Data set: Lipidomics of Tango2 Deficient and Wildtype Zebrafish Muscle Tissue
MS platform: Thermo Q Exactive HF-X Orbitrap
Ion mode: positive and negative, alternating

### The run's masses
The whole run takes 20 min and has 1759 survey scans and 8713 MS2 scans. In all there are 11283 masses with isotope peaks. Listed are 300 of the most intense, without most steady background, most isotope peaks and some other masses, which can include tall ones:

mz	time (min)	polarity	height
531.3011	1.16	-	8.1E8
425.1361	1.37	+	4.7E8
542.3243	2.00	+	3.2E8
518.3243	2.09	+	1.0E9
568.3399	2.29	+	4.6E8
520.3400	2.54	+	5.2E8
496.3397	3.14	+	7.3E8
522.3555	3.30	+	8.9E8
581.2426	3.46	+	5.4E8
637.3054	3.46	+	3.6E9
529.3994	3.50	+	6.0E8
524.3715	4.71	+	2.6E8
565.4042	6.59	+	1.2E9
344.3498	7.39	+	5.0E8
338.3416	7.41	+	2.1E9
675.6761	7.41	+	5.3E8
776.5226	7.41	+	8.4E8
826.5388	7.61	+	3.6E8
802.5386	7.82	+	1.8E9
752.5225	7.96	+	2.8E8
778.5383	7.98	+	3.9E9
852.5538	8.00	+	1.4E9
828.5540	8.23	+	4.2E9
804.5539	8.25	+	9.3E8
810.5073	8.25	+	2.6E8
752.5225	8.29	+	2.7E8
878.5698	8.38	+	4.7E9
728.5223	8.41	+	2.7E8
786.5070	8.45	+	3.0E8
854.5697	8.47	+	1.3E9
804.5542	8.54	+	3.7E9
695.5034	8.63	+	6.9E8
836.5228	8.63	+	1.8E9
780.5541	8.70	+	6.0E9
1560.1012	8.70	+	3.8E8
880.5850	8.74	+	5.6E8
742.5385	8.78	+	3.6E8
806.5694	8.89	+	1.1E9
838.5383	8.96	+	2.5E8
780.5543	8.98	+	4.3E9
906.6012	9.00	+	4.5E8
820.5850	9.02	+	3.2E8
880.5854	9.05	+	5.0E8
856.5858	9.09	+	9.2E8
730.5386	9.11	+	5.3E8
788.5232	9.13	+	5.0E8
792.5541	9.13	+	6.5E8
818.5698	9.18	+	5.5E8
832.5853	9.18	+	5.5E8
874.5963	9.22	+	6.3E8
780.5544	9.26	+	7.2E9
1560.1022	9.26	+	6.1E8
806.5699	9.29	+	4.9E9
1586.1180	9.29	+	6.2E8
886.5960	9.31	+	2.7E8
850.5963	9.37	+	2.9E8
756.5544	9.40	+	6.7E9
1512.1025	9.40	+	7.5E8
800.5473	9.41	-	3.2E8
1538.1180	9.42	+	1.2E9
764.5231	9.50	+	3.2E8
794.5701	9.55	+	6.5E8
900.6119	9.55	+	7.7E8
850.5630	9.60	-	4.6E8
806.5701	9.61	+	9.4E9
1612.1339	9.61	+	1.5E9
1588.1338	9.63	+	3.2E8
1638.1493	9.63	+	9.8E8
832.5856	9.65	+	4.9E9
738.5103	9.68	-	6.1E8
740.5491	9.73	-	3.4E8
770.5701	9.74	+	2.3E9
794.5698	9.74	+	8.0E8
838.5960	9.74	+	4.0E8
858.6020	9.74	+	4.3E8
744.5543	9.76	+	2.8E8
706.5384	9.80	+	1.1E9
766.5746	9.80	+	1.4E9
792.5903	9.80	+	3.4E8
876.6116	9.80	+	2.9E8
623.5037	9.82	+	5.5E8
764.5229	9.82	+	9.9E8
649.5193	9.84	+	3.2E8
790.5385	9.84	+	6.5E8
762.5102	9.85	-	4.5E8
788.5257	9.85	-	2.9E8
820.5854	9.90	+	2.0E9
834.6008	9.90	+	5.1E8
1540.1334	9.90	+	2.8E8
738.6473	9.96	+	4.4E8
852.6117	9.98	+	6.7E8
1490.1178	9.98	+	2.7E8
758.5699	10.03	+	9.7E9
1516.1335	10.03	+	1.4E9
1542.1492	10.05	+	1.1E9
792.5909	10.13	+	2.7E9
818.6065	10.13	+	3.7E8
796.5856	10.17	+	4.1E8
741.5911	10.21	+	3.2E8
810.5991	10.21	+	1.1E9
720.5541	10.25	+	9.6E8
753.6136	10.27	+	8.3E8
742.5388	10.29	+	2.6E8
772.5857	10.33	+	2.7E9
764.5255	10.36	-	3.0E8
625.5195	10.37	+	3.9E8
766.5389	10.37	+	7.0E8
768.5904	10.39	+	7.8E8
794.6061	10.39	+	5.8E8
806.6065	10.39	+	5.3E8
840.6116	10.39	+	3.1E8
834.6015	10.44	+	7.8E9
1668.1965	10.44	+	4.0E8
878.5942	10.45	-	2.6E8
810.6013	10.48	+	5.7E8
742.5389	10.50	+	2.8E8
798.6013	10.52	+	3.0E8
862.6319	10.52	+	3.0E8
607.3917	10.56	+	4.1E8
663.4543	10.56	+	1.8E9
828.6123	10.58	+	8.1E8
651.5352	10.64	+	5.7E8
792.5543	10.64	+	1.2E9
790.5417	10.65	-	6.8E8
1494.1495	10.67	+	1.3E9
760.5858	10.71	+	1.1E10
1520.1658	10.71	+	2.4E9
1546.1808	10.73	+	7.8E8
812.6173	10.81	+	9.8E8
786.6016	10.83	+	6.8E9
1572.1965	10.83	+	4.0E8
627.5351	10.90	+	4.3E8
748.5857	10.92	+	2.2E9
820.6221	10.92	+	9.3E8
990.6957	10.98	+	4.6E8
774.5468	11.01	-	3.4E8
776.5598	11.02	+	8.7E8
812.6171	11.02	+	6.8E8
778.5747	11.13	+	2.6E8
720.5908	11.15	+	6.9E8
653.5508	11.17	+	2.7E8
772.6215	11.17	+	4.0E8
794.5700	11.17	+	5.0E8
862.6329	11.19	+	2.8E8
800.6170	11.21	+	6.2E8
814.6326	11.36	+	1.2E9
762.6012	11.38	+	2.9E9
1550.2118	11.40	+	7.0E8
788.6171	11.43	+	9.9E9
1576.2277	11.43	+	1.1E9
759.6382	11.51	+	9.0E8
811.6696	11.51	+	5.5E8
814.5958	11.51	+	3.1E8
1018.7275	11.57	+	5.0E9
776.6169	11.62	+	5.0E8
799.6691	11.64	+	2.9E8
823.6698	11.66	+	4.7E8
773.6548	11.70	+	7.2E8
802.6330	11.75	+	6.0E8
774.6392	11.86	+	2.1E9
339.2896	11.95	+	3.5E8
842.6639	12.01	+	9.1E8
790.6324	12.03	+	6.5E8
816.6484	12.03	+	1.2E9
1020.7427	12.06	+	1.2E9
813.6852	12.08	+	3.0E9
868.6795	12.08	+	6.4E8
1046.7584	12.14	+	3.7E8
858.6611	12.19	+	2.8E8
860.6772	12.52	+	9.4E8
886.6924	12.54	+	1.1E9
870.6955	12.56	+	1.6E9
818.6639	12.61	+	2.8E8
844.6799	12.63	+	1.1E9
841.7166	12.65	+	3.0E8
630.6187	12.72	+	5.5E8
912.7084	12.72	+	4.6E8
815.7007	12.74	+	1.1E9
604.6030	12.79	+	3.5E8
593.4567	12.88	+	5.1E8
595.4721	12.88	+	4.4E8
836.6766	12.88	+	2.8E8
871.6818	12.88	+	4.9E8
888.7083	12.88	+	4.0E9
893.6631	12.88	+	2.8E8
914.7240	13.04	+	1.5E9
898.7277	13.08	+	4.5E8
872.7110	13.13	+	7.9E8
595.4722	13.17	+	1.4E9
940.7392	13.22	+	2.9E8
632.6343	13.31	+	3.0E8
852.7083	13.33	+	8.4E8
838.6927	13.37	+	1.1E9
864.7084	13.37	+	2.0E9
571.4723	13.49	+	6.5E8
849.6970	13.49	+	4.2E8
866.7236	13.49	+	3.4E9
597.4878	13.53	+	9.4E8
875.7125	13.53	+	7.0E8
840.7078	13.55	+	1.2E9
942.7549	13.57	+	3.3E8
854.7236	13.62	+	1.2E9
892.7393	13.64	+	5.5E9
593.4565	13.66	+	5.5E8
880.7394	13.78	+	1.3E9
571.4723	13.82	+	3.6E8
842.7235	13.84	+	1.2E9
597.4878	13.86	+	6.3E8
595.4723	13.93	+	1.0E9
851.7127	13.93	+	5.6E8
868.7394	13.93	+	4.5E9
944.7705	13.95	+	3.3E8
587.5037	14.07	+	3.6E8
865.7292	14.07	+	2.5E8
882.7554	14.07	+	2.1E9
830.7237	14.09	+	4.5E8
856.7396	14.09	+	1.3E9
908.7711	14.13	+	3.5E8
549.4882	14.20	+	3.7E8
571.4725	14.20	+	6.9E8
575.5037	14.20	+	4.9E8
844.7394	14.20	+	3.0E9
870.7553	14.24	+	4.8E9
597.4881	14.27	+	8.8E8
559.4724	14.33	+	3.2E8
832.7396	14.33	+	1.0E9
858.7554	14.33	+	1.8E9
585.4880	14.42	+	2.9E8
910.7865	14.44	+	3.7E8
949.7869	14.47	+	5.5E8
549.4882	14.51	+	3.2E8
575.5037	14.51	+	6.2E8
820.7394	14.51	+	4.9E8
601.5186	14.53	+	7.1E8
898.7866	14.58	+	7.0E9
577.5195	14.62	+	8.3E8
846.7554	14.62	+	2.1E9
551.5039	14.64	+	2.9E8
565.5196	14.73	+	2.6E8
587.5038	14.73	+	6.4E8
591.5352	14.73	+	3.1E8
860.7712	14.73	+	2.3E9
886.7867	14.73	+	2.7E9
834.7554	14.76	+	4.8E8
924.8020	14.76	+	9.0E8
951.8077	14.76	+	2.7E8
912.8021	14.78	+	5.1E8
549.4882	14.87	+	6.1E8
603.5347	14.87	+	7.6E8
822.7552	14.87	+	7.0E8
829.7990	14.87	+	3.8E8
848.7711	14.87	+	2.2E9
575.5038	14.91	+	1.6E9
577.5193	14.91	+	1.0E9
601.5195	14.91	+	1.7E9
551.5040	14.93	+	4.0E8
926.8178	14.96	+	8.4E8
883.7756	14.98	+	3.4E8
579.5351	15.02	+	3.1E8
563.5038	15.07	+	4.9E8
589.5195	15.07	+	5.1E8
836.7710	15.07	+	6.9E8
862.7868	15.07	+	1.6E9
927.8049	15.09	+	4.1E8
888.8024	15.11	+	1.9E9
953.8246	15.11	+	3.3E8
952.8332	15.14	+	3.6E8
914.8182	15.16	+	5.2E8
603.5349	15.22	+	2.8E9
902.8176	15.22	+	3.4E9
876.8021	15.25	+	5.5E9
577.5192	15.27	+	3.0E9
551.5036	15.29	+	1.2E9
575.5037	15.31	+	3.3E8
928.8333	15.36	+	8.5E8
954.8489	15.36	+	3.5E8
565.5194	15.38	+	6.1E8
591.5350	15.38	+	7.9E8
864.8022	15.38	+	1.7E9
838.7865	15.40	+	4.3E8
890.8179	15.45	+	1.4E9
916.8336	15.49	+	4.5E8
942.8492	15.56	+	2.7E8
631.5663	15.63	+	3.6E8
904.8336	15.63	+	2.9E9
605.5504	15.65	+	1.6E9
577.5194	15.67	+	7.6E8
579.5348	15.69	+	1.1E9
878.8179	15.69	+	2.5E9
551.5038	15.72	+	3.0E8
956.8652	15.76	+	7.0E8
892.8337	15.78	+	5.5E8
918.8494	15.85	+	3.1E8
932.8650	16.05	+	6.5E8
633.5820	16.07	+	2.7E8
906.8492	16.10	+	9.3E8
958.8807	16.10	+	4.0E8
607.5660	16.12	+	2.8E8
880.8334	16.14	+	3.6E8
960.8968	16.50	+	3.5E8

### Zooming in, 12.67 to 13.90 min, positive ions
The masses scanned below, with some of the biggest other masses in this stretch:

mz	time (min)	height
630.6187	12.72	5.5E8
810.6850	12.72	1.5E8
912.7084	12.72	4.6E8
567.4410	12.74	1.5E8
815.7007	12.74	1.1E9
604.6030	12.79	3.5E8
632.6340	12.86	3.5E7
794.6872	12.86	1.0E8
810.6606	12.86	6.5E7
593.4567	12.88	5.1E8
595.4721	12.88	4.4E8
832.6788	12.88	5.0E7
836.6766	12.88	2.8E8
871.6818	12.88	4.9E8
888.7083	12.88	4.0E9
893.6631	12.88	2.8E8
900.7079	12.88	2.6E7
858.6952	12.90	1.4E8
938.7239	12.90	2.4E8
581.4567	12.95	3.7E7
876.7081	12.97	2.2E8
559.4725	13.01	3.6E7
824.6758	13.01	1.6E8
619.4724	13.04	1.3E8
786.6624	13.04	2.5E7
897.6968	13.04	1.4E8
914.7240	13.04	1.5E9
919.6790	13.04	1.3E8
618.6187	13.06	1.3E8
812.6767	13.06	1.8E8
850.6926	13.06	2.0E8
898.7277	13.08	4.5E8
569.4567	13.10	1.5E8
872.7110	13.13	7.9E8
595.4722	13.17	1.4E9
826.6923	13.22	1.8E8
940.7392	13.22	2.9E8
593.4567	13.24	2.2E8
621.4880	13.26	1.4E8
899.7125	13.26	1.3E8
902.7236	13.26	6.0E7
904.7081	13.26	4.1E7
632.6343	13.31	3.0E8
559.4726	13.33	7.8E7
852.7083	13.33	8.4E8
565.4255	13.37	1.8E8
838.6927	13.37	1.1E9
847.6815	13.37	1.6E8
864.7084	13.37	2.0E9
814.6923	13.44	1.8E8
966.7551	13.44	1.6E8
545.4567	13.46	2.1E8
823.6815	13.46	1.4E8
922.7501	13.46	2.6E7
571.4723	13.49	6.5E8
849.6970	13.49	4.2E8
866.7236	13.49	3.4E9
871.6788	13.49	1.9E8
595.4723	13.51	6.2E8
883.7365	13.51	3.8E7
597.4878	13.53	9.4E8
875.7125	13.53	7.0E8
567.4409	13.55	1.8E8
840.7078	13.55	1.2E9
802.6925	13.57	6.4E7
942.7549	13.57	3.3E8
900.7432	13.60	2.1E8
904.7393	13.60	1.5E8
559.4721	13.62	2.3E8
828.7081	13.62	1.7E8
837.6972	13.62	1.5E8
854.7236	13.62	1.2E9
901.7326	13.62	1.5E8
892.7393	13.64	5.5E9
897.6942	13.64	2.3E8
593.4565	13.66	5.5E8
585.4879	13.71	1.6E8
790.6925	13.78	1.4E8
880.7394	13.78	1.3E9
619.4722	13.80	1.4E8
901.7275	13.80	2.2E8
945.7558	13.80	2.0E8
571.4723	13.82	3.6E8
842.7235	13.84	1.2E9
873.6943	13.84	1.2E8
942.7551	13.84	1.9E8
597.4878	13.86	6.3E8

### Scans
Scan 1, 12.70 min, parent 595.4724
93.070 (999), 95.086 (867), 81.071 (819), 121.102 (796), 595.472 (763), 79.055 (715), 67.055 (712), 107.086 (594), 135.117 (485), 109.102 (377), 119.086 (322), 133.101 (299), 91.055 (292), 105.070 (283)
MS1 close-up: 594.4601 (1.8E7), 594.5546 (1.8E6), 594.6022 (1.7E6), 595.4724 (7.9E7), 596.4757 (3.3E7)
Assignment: Composition C39H63O4+; not identified further.
Peak assignments:
595.472 precursor
135.117 C10H15+
133.101 C10H13+
121.102 C9H13+
119.086 C9H11+
109.102 C8H13+
107.086 C8H11+
105.070 C8H9+
95.086 C7H11+
93.070 C7H9+
91.055 C7H7+
81.071 C6H9+
79.055 C6H7+
67.055 C5H7+

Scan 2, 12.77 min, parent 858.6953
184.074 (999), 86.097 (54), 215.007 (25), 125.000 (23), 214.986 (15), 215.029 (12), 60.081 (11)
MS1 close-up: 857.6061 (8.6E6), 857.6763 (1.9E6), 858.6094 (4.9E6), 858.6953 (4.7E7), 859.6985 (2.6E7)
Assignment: [M+H]+ of PC 41:1, C49H96NO8P (rule-based lipid annotation).
Peak assignments:
184.074 C5H15NO4P+
86.097 C5H12N+

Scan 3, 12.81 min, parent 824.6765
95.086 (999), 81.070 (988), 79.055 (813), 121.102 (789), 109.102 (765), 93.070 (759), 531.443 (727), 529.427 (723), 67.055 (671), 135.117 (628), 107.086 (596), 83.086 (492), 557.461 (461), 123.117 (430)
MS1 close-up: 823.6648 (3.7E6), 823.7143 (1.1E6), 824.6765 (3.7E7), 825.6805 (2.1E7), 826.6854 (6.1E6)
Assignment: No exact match. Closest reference: TG 52:7 ([M+NH4]+ 866.7232), shifted by -42.0470 (-C3H6). Formula C52H86O6, [M+NH4]+. Most simply C3H6 fewer (shorter chain), position undetermined. Treat the relationship as a lead only.
Peak assignments:
531.443 C34H59O4+
529.427 C34H57O4+
135.117 C10H15+
123.117 C9H15+
121.102 C9H13+
109.102 C8H13+
107.086 C8H11+
95.086 C7H11+
93.070 C7H9+
83.086 C6H11+
81.070 C6H9+
79.055 C6H7+
67.055 C5H7+

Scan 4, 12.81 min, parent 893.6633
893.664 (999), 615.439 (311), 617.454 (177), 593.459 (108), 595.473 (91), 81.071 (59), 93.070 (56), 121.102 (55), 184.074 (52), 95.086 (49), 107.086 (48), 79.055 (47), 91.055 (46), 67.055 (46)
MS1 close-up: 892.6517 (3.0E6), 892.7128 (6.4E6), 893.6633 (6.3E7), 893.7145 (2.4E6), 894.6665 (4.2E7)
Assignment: Likely formula C57H90O6 ([M+Na]+, ion C57H90NaO6+).
Peak assignments:
893.664 precursor
617.454 C39H62NaO4+
615.439 C39H60NaO4+
121.102 C9H13+
107.086 C8H11+
95.086 C7H11+
93.070 C7H9+
91.055 C7H7+
81.071 C6H9+
79.055 C6H7+
67.055 C5H7+

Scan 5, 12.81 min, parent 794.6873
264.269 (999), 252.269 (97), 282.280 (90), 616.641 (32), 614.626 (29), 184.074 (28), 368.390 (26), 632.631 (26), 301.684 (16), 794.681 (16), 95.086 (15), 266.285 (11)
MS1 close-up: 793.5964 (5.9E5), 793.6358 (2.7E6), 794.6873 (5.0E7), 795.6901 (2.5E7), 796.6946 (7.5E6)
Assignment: Likely formula C48H93NO8 ([M+H-H2O]+, ion C48H92NO7+).
Peak assignments:
794.681 precursor
282.280 C18H36NO+
264.269 C18H34N+
252.269 C17H34N+

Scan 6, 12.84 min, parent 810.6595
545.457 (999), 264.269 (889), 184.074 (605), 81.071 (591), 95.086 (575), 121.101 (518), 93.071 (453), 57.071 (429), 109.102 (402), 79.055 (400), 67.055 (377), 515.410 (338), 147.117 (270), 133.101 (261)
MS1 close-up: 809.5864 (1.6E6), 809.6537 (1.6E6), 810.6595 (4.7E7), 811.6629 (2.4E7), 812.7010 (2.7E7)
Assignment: Formula only (level 4): ion C51H88NO6+; adduct uncertain.
Peak assignments:
545.457 C35H61O4+
515.410 C33H55O4+
264.269 C18H34N+
147.117 C11H15+
133.101 C10H13+
121.101 C9H13+
109.102 C8H13+
95.086 C7H11+
93.071 C7H9+
81.071 C6H9+
79.055 C6H7+
67.055 C5H7+
57.071 C4H9+

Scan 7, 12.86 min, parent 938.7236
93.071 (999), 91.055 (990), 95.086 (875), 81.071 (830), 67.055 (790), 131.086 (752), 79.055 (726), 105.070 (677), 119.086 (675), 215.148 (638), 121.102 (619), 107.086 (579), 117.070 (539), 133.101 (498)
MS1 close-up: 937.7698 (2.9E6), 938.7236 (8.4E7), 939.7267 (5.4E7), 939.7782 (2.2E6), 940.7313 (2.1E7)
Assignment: Likely formula C61H92O6 ([M+NH4]+, ion C61H96NO6+).
Peak assignments:
133.101 C10H13+
131.086 C10H11+
121.102 C9H13+
119.086 C9H11+
117.070 C9H9+
107.086 C8H11+
105.070 C8H9+
95.086 C7H11+
93.071 C7H9+
91.055 C7H7+
81.071 C6H9+
79.055 C6H7+
67.055 C5H7+

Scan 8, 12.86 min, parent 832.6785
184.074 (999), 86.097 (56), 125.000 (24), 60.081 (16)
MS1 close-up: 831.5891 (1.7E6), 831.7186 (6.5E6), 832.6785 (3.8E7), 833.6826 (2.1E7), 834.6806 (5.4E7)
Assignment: Lipid PC 39:0 (C47H94NO8P, [M+H]+); chains and positions are not fixed.
Peak assignments:
184.074 C5H15NO4P+
86.097 C5H12N+

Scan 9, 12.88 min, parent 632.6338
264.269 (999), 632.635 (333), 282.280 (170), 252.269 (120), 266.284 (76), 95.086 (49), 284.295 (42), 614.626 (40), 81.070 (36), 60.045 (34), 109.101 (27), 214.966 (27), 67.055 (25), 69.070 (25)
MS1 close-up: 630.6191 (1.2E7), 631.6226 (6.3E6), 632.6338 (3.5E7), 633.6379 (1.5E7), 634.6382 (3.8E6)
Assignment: Cer 18:1;O2/24:0, C42H83NO3, [M+H-H2O]+; ceramide by its class-specific fragments.
Peak assignments:
632.635 precursor
284.295 C18H38NO+
282.280 C18H36NO+
264.269 C18H34N+
252.269 C17H34N+
95.086 C7H11+

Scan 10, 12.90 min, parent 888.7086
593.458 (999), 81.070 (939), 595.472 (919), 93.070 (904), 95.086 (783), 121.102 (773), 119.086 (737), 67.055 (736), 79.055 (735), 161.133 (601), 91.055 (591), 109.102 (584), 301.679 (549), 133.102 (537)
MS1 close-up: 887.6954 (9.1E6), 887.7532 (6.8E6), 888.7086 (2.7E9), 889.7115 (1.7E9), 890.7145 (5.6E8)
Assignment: Elutes with scan 4, and together they fit one molecule, C57H90O6, as [M+Na]+ there and [M+NH4]+ here. Lipid: TG 54:10 (C57H90O6, [M+NH4]+). Sum composition; the individual chains are not resolved.
Peak assignments:
593.458 C39H61O4+
161.133 C12H17+
133.102 C10H13+
121.102 C9H13+
119.086 C9H11+
109.102 C8H13+
95.086 C7H11+
93.070 C7H9+
91.055 C7H7+
81.070 C6H9+
79.055 C6H7+
67.055 C5H7+

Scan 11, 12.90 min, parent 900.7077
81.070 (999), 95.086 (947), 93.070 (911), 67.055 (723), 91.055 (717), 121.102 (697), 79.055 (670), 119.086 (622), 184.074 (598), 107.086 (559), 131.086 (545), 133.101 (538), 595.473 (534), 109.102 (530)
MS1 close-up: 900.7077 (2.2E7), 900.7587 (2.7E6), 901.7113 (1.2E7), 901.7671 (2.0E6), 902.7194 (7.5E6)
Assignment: Lipid: TG 55:11 (C58H90O6, [M+NH4]+).
Peak assignments:
595.473 C39H63O4+
133.101 C10H13+
131.086 C10H11+
121.102 C9H13+
119.086 C9H11+
109.102 C8H13+
107.086 C8H11+
95.086 C7H11+
93.070 C7H9+
91.055 C7H7+
81.070 C6H9+
79.055 C6H7+
67.055 C5H7+

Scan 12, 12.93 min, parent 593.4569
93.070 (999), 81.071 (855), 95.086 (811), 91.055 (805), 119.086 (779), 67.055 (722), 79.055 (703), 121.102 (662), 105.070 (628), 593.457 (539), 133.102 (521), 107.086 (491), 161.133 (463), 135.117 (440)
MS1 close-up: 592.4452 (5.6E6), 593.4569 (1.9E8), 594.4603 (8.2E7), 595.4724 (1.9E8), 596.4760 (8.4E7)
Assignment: Elutes with scan 10, which has this ion among its fragments, so it may be a piece formed before the scan. Without that clue: Composition C39H61O4+; not identified further.
Peak assignments:
593.457 precursor
161.133 C12H17+
135.117 C10H15+
133.102 C10H13+
121.102 C9H13+
119.086 C9H11+
107.086 C8H11+
105.070 C8H9+
95.086 C7H11+
93.070 C7H9+
91.055 C7H7+
81.071 C6H9+
79.055 C6H7+
67.055 C5H7+

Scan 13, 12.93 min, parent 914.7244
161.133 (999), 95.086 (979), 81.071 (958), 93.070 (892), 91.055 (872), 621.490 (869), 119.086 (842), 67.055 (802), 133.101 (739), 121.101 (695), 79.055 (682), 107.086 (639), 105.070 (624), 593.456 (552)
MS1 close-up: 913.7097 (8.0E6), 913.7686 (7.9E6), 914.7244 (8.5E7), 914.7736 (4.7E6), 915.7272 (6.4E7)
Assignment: triacylglycerol; TG 56:11; C59H92O6; [M+NH4]+.
Peak assignments:
621.490 C41H65O4+
593.456 C39H61O4+
161.133 C12H17+
133.101 C10H13+
121.101 C9H13+
119.086 C9H11+
107.086 C8H11+
105.070 C8H9+
95.086 C7H11+
93.070 C7H9+
91.055 C7H7+
81.071 C6H9+
79.055 C6H7+
67.055 C5H7+

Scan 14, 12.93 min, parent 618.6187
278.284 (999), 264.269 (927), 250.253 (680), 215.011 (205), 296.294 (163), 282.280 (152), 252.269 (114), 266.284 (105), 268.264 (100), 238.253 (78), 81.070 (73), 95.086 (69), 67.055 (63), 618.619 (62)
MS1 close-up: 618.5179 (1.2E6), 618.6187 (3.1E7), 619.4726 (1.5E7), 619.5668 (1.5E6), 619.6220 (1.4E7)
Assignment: [M+H-H2O]+ of Cer 41:1;O2, C41H81NO3 (rule-based lipid annotation). Only the total of carbons and double bonds is known.
Peak assignments:
618.619 precursor
282.280 C18H36NO+
278.284 C19H36N+
268.264 C17H34NO+
266.284 C18H36N+
264.269 C18H34N+
252.269 C17H34N+
250.253 C17H32N+
95.086 C7H11+
81.070 C6H9+
67.055 C5H7+

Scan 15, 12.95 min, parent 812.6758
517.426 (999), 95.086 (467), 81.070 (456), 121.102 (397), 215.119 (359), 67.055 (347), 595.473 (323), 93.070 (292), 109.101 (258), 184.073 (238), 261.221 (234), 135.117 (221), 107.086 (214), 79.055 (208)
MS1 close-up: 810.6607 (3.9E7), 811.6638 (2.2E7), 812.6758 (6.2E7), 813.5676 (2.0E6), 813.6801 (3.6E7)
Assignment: triacylglycerol; TG 48:6; C51H86O6; [M+NH4]+.
Peak assignments:
595.473 C39H63O4+
517.426 C33H57O4+
135.117 C10H15+
121.102 C9H13+
109.101 C8H13+
107.086 C8H11+
95.086 C7H11+
93.070 C7H9+
81.070 C6H9+
79.055 C6H7+
67.055 C5H7+

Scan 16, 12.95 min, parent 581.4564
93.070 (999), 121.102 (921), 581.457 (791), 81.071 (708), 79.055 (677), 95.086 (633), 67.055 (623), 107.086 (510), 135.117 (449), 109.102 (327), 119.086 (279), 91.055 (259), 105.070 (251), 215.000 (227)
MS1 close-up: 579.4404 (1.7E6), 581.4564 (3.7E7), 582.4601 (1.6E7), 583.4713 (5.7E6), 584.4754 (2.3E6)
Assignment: Composition C38H61O4+; not identified further.
Peak assignments:
581.457 precursor
135.117 C10H15+
121.102 C9H13+
119.086 C9H11+
109.102 C8H13+
107.086 C8H11+
105.070 C8H9+
95.086 C7H11+
93.070 C7H9+
91.055 C7H7+
81.071 C6H9+
79.055 C6H7+
67.055 C5H7+

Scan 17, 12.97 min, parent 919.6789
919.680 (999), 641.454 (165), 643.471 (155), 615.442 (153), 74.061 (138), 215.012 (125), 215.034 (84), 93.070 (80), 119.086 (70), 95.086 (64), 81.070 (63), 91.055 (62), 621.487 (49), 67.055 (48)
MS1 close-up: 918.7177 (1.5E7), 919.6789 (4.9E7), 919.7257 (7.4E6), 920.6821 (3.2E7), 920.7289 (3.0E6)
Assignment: Appears at about the same time as scan 13, and the two masses fit one molecule, C59H92O6, as [M+NH4]+ there and [M+Na]+ here. That would make the ion C59H92NaO6+.
Peak assignments:
919.680 precursor
643.471 C41H64NaO4+
641.454 C41H62NaO4+
621.487 C39H66NaO4+
119.086 C9H11+
95.086 C7H11+
93.070 C7H9+
91.055 C7H7+
81.070 C6H9+
67.055 C5H7+

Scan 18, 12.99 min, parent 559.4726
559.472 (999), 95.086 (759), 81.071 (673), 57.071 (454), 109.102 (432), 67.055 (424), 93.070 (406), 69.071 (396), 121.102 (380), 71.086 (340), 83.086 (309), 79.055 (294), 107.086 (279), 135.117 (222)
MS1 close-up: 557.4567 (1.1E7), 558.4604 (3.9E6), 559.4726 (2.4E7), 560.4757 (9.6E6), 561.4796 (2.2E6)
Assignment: Tentative composition C36H63O4+.
Peak assignments:
559.472 precursor
135.117 C10H15+
121.102 C9H13+
109.102 C8H13+
107.086 C8H11+
95.086 C7H11+
93.070 C7H9+
83.086 C6H11+
81.071 C6H9+
79.055 C6H7+
71.086 C5H11+
69.071 C5H9+
67.055 C5H7+
57.071 C4H9+

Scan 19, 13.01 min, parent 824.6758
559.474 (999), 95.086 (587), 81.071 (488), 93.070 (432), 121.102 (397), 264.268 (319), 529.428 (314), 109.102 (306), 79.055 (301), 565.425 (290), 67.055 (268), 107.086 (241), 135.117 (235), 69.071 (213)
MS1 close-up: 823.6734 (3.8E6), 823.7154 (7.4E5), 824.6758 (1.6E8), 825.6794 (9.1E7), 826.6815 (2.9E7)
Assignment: [M+NH4]+ of TG 49:7, C52H86O6 (rule-based lipid annotation).
Peak assignments:
559.474 C36H63O4+
529.428 C34H57O4+
135.117 C10H15+
121.102 C9H13+
109.102 C8H13+
107.086 C8H11+
95.086 C7H11+
93.070 C7H9+
81.071 C6H9+
79.055 C6H7+
69.071 C5H9+
67.055 C5H7+

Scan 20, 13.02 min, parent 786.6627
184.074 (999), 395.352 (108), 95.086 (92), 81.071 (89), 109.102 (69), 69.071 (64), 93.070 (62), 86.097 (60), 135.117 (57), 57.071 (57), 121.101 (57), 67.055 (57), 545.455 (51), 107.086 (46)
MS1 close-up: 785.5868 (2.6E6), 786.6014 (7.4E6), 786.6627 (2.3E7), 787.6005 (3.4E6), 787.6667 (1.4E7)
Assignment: By mass alone: 135.117 C10H15+, 121.101 C9H13+, 109.102 C8H13+, 95.086 C7H11+, 93.070 C7H9+, 86.097 C5H12N+, 81.071 C6H9+, 69.071 C5H9+, 67.055 C5H7+, 57.071 C4H9+. No confident formula. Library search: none.

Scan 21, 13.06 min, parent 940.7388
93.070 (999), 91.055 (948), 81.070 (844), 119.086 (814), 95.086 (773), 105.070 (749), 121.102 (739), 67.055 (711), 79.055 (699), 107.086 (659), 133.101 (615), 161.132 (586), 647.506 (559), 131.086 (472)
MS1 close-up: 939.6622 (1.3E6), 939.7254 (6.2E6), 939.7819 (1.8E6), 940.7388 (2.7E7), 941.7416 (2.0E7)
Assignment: Tentative: TG 58:12 (C61H94O6, [M+NH4]+). Only the total of carbons and double bonds is known.
Peak assignments:
647.506 C43H67O4+
161.132 C12H17+
133.101 C10H13+
131.086 C10H11+
121.102 C9H13+
119.086 C9H11+
107.086 C8H11+
105.070 C8H9+
95.086 C7H11+
93.070 C7H9+
91.055 C7H7+

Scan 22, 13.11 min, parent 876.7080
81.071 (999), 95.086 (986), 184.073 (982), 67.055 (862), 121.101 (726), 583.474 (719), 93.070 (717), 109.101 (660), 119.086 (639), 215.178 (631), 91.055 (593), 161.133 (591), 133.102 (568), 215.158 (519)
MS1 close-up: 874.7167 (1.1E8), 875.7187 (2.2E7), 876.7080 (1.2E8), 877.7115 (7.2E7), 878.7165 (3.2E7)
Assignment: [M+NH4]+ of TG 53:9, C56H90O6 (rule-based lipid annotation).
Peak assignments:
583.474 C38H63O4+
161.133 C12H17+
133.102 C10H13+
121.101 C9H13+
119.086 C9H11+
109.101 C8H13+
95.086 C7H11+
93.070 C7H9+
91.055 C7H7+
81.071 C6H9+
67.055 C5H7+

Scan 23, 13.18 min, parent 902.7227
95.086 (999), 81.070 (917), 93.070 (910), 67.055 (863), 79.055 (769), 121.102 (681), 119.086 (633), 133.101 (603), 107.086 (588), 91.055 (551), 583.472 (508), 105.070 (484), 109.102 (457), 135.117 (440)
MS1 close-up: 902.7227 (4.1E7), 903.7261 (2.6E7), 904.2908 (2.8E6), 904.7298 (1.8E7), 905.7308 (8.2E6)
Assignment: [M+NH4]+ of TG 55:10, C58H92O6 (rule-based lipid annotation). Only the total of carbons and double bonds is known.
Peak assignments:
583.472 C38H63O4+
135.117 C10H15+
133.101 C10H13+
121.102 C9H13+
119.086 C9H11+
109.102 C8H13+
107.086 C8H11+
105.070 C8H9+
95.086 C7H11+
93.070 C7H9+
91.055 C7H7+
81.070 C6H9+
79.055 C6H7+
67.055 C5H7+

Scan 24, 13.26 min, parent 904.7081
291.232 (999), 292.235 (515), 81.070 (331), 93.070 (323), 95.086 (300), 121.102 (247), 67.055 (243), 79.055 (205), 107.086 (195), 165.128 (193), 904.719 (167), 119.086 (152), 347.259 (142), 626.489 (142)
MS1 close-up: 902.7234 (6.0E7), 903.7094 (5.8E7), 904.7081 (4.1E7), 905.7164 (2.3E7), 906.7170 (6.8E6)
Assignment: By mass alone: 121.102 C9H13+, 119.086 C9H11+, 107.086 C8H11+, 95.086 C7H11+, 93.070 C7H9+, 81.070 C6H9+, 79.055 C6H7+, 67.055 C5H7+. No confident formula. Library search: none.

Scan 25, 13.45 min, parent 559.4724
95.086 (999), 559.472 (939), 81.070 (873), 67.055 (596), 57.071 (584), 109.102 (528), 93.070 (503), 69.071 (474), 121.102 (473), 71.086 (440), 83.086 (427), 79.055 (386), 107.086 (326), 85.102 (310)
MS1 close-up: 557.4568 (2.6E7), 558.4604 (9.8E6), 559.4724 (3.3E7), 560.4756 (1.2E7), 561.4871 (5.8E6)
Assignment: Tentative composition C36H63O4+.
Peak assignments:
559.472 precursor
121.102 C9H13+
109.102 C8H13+
107.086 C8H11+
95.086 C7H11+
93.070 C7H9+
85.102 C6H13+
83.086 C6H11+
81.070 C6H9+
79.055 C6H7+
71.086 C5H11+
69.071 C5H9+
67.055 C5H7+
57.071 C4H9+

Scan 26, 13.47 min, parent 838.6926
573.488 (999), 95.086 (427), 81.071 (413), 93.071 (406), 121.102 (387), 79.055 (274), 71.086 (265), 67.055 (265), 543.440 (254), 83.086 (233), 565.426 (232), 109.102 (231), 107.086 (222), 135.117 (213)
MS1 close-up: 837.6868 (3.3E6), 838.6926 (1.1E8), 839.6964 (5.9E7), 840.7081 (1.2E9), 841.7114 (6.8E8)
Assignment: Level 3: TG 50:7 | C53H88O6 | [M+NH4]+.
Peak assignments:
573.488 C37H65O4+
565.426 C37H57O4+
135.117 C10H15+
121.102 C9H13+
109.102 C8H13+
107.086 C8H11+
95.086 C7H11+
93.071 C7H9+
83.086 C6H11+
81.071 C6H9+
79.055 C6H7+
71.086 C5H11+
67.055 C5H7+

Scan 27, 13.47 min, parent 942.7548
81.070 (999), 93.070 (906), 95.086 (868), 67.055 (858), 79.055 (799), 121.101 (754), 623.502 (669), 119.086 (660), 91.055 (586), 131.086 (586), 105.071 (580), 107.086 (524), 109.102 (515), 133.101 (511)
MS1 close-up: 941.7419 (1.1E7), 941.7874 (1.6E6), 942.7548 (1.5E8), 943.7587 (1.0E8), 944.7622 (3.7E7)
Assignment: [M+NH4]+ of TG 58:11, C61H96O6 (rule-based lipid annotation).
Peak assignments:
133.101 C10H13+
131.086 C10H11+
121.101 C9H13+
119.086 C9H11+
109.102 C8H13+
107.086 C8H11+
105.071 C8H9+
95.086 C7H11+
93.070 C7H9+
91.055 C7H7+
81.070 C6H9+
79.055 C6H7+
67.055 C5H7+

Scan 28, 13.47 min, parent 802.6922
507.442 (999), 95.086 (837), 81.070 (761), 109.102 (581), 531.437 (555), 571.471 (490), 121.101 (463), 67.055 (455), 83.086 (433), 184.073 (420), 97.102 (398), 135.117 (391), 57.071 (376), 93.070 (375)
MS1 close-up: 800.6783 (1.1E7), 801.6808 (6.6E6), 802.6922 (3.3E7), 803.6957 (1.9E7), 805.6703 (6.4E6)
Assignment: triacylglycerol; TG 47:4; C50H88O6; [M+NH4]+.
Peak assignments:
507.442 C32H59O4+
135.117 C10H15+
121.101 C9H13+
109.102 C8H13+
97.102 C7H13+
95.086 C7H11+
93.070 C7H9+
83.086 C6H11+
81.070 C6H9+
67.055 C5H7+
57.071 C4H9+

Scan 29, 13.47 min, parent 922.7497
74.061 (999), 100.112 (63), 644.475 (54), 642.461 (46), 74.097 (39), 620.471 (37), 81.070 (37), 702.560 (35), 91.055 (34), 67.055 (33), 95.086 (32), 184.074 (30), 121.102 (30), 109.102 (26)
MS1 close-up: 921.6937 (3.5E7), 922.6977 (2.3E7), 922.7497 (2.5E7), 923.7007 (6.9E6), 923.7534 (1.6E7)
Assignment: By mass alone: 100.112 C6H14N+, 74.061 C3H8NO+. No confident formula. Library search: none.

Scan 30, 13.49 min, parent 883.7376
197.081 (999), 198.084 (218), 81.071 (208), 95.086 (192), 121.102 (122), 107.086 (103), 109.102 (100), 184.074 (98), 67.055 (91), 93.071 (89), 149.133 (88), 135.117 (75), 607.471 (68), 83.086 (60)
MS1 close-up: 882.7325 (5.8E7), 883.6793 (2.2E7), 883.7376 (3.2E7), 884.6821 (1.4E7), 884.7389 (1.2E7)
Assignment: By mass alone: 149.133 C11H17+, 135.117 C10H15+, 121.102 C9H13+, 109.102 C8H13+, 107.086 C8H11+, 95.086 C7H11+, 93.071 C7H9+, 83.086 C6H11+, 81.071 C6H9+, 67.055 C5H7+. No confident formula. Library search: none.

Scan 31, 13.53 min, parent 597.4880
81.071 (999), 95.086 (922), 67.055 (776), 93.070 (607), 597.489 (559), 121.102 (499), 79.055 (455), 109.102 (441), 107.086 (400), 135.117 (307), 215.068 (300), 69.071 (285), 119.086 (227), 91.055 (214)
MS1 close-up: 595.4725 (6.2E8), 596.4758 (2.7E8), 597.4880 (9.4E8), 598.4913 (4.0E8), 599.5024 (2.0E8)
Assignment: Composition C39H65O4+; not identified further. Class: Glycerolipids.
Peak assignments:
597.489 precursor
135.117 C10H15+
121.102 C9H13+
119.086 C9H11+
109.102 C8H13+
107.086 C8H11+
95.086 C7H11+
93.070 C7H9+
91.055 C7H7+
81.071 C6H9+
79.055 C6H7+
69.071 C5H9+
67.055 C5H7+

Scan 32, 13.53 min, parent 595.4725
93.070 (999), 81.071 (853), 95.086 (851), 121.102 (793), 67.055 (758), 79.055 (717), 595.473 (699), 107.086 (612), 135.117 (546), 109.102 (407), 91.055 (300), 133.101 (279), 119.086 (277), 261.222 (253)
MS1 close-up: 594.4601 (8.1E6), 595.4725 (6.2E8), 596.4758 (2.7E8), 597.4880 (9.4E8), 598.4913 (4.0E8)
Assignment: Composition C39H63O4+; not identified further.
Peak assignments:
595.473 precursor
261.222 C18H29O+
135.117 C10H15+
133.101 C10H13+
121.102 C9H13+
119.086 C9H11+
109.102 C8H13+
107.086 C8H11+
95.086 C7H11+
93.070 C7H9+
91.055 C7H7+
81.071 C6H9+
79.055 C6H7+
67.055 C5H7+

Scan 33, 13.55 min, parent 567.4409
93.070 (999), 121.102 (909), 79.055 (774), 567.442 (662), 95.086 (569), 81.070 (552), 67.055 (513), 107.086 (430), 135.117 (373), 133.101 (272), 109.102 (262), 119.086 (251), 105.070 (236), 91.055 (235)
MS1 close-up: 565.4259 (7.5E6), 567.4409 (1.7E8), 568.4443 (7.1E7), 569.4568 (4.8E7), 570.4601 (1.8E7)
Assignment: Composition C37H59O4+; not identified further.
Peak assignments:
567.442 precursor
135.117 C10H15+
133.101 C10H13+
121.102 C9H13+
119.086 C9H11+
109.102 C8H13+
107.086 C8H11+
105.070 C8H9+
95.086 C7H11+
93.070 C7H9+
91.055 C7H7+
81.070 C6H9+
79.055 C6H7+
67.055 C5H7+

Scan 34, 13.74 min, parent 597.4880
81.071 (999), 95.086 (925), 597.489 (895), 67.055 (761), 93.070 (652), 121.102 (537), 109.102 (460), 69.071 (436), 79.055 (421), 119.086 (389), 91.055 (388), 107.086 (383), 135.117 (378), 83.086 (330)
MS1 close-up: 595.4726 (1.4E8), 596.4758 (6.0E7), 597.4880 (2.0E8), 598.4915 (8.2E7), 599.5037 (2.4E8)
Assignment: Composition C39H65O4+; not identified further.
Peak assignments:
597.489 precursor
135.117 C10H15+
121.102 C9H13+
119.086 C9H11+
109.102 C8H13+
107.086 C8H11+
95.086 C7H11+
93.070 C7H9+
91.055 C7H7+
83.086 C6H11+
81.071 C6H9+
79.055 C6H7+
69.071 C5H9+
67.055 C5H7+

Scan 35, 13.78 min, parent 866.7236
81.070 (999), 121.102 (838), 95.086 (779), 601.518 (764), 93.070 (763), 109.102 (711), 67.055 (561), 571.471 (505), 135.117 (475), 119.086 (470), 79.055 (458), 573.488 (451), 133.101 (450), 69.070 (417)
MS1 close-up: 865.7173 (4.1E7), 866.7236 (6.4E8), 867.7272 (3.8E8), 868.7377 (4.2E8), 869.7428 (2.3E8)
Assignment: Lipid: TG 52:7 (C55H92O6, [M+NH4]+).
Peak assignments:
573.488 C37H65O4+
135.117 C10H15+
133.101 C10H13+
121.102 C9H13+
119.086 C9H11+
109.102 C8H13+
95.086 C7H11+
93.070 C7H9+
81.070 C6H9+
79.055 C6H7+
69.070 C5H9+
67.055 C5H7+

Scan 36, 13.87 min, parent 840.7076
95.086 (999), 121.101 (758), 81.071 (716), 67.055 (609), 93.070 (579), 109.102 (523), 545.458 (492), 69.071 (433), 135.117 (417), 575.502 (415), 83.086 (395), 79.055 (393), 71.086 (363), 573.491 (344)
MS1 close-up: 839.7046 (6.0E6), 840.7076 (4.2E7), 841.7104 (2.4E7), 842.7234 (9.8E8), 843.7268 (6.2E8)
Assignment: Lipid: TG 50:6 (C53H90O6, [M+NH4]+). Sum composition; the individual chains are not resolved.
Peak assignments:
573.491 C37H65O4+
545.458 C35H61O4+
135.117 C10H15+
121.101 C9H13+
109.102 C8H13+
95.086 C7H11+
93.070 C7H9+
83.086 C6H11+
81.071 C6H9+
79.055 C6H7+
71.086 C5H11+
69.071 C5H9+
67.055 C5H7+

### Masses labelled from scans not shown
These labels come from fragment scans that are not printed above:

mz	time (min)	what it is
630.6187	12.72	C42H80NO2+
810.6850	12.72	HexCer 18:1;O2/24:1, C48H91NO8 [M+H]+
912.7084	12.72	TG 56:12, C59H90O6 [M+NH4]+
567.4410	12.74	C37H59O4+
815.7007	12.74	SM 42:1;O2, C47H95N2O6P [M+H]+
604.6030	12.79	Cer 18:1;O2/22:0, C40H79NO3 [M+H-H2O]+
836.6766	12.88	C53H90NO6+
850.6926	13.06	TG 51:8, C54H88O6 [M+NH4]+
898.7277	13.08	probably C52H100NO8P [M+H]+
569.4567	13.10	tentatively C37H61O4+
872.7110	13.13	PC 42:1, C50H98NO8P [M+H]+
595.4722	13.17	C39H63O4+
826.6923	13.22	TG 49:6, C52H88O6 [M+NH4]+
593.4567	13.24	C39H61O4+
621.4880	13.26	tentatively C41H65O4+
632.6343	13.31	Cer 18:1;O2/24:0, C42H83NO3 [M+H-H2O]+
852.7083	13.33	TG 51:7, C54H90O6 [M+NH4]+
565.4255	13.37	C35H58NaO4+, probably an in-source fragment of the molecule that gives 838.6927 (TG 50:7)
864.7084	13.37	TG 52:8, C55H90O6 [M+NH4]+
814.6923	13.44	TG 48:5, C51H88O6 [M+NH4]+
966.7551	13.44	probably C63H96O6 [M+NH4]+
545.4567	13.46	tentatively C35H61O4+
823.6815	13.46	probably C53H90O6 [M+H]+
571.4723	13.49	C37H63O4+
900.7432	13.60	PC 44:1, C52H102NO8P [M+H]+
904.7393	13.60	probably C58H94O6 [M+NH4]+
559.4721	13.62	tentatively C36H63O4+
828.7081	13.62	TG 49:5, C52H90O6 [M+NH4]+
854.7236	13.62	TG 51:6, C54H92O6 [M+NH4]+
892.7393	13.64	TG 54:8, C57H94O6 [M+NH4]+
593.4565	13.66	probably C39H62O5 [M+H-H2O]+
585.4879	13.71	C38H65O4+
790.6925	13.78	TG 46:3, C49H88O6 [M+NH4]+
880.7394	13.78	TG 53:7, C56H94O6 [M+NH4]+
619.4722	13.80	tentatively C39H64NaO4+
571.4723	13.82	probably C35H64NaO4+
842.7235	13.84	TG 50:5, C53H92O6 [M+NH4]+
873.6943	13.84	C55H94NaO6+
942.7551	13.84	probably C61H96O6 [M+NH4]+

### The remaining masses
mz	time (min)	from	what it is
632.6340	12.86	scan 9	Cer 18:1;O2/24:0, C42H83NO3 [M+H-H2O]+
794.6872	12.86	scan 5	probably C48H93NO8 [M+H-H2O]+
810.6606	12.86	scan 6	C51H88NO6+
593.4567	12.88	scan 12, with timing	C39H61O4+, probably an in-source fragment of the molecule that gives 888.7083 (TG 54:10)
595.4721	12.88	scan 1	C39H63O4+
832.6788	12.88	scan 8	PC 39:0, C47H94NO8P [M+H]+
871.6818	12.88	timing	probably [M+H]+ of the molecule that gives 888.7083 (TG 54:10)
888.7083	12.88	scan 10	TG 54:10, C57H90O6 [M+NH4]+
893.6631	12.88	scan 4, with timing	probably [M+Na]+ of the molecule that gives 888.7083 (TG 54:10)
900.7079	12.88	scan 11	TG 55:11, C58H90O6 [M+NH4]+
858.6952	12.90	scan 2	PC 41:1, C49H96NO8P [M+H]+
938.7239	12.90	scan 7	probably C61H92O6 [M+NH4]+
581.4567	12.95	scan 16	C38H61O4+
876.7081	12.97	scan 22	TG 53:9, C56H90O6 [M+NH4]+
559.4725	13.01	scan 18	tentatively C36H63O4+
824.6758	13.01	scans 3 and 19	TG 49:7, C52H86O6 [M+NH4]+
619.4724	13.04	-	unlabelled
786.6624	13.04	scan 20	unlabelled
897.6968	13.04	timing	probably [M+H]+ of the molecule that gives 914.7240 (TG 56:11)
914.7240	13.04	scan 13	TG 56:11, C59H92O6 [M+NH4]+
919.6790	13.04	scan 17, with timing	probably [M+Na]+ of the molecule that gives 914.7240 (TG 56:11)
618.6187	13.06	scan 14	Cer 41:1;O2, C41H81NO3 [M+H-H2O]+
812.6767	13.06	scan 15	TG 48:6, C51H86O6 [M+NH4]+
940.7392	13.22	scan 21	tentatively TG 58:12 or an isomer, C61H94O6 [M+NH4]+
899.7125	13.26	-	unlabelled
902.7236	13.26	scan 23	TG 55:10, C58H92O6 [M+NH4]+
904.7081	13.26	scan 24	unlabelled
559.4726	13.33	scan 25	tentatively C36H63O4+
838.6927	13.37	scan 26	TG 50:7, C53H88O6 [M+NH4]+
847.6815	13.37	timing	probably [M+H]+ of the molecule that gives 864.7084 (TG 52:8)
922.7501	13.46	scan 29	unlabelled
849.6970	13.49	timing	probably [M+H]+ of the molecule that gives 866.7236 (TG 52:7)
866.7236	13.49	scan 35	TG 52:7, C55H92O6 [M+NH4]+
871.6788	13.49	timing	probably [M+Na]+ of the molecule that gives 866.7236 (TG 52:7)
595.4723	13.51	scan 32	C39H63O4+
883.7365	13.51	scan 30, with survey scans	probably an isotope peak of 882.7305
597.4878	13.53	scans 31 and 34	C39H65O4+
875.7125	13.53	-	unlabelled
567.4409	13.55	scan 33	C37H59O4+
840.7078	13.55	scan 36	TG 50:6, C53H90O6 [M+NH4]+
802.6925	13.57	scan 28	TG 47:4, C50H88O6 [M+NH4]+
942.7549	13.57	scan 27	TG 58:11, C61H96O6 [M+NH4]+
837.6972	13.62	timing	probably [M+H]+ of the molecule that gives 854.7236 (TG 51:6)
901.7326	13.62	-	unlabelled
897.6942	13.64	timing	probably [M+Na]+ of the molecule that gives 892.7393 (TG 54:8)
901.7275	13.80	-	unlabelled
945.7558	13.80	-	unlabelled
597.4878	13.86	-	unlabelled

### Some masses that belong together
- At 12.88 min, 4 masses probably come from one molecule, TG 54:10 (C57H90O6): 888.7083 [M+NH4]+, 871.6818 [M+H]+, 893.6631 [M+Na]+ and 593.4567 fragment.
- At 13.04 min, 3 masses probably come from one molecule, TG 56:11 (C59H92O6): 914.7240 [M+NH4]+, 897.6968 [M+H]+ and 919.6790 [M+Na]+.
- At 13.37 min, 2 masses probably come from one molecule, TG 50:7 (C53H88O6): 838.6927 [M+NH4]+ and 565.4255 fragment.
- At 13.37 min, 2 masses probably come from one molecule, TG 52:8 (C55H90O6): 864.7084 [M+NH4]+ and 847.6815 [M+H]+.
- At 13.49 min, 3 masses probably come from one molecule, TG 52:7 (C55H92O6): 866.7236 [M+NH4]+, 849.6970 [M+H]+ and 871.6788 [M+Na]+.
- At 13.62 min, 2 masses probably come from one molecule, TG 51:6 (C54H92O6): 854.7236 [M+NH4]+ and 837.6972 [M+H]+.
- At 13.64 min, 2 masses probably come from one molecule, TG 54:8 (C57H94O6): 892.7393 [M+NH4]+ and 897.6942 [M+Na]+.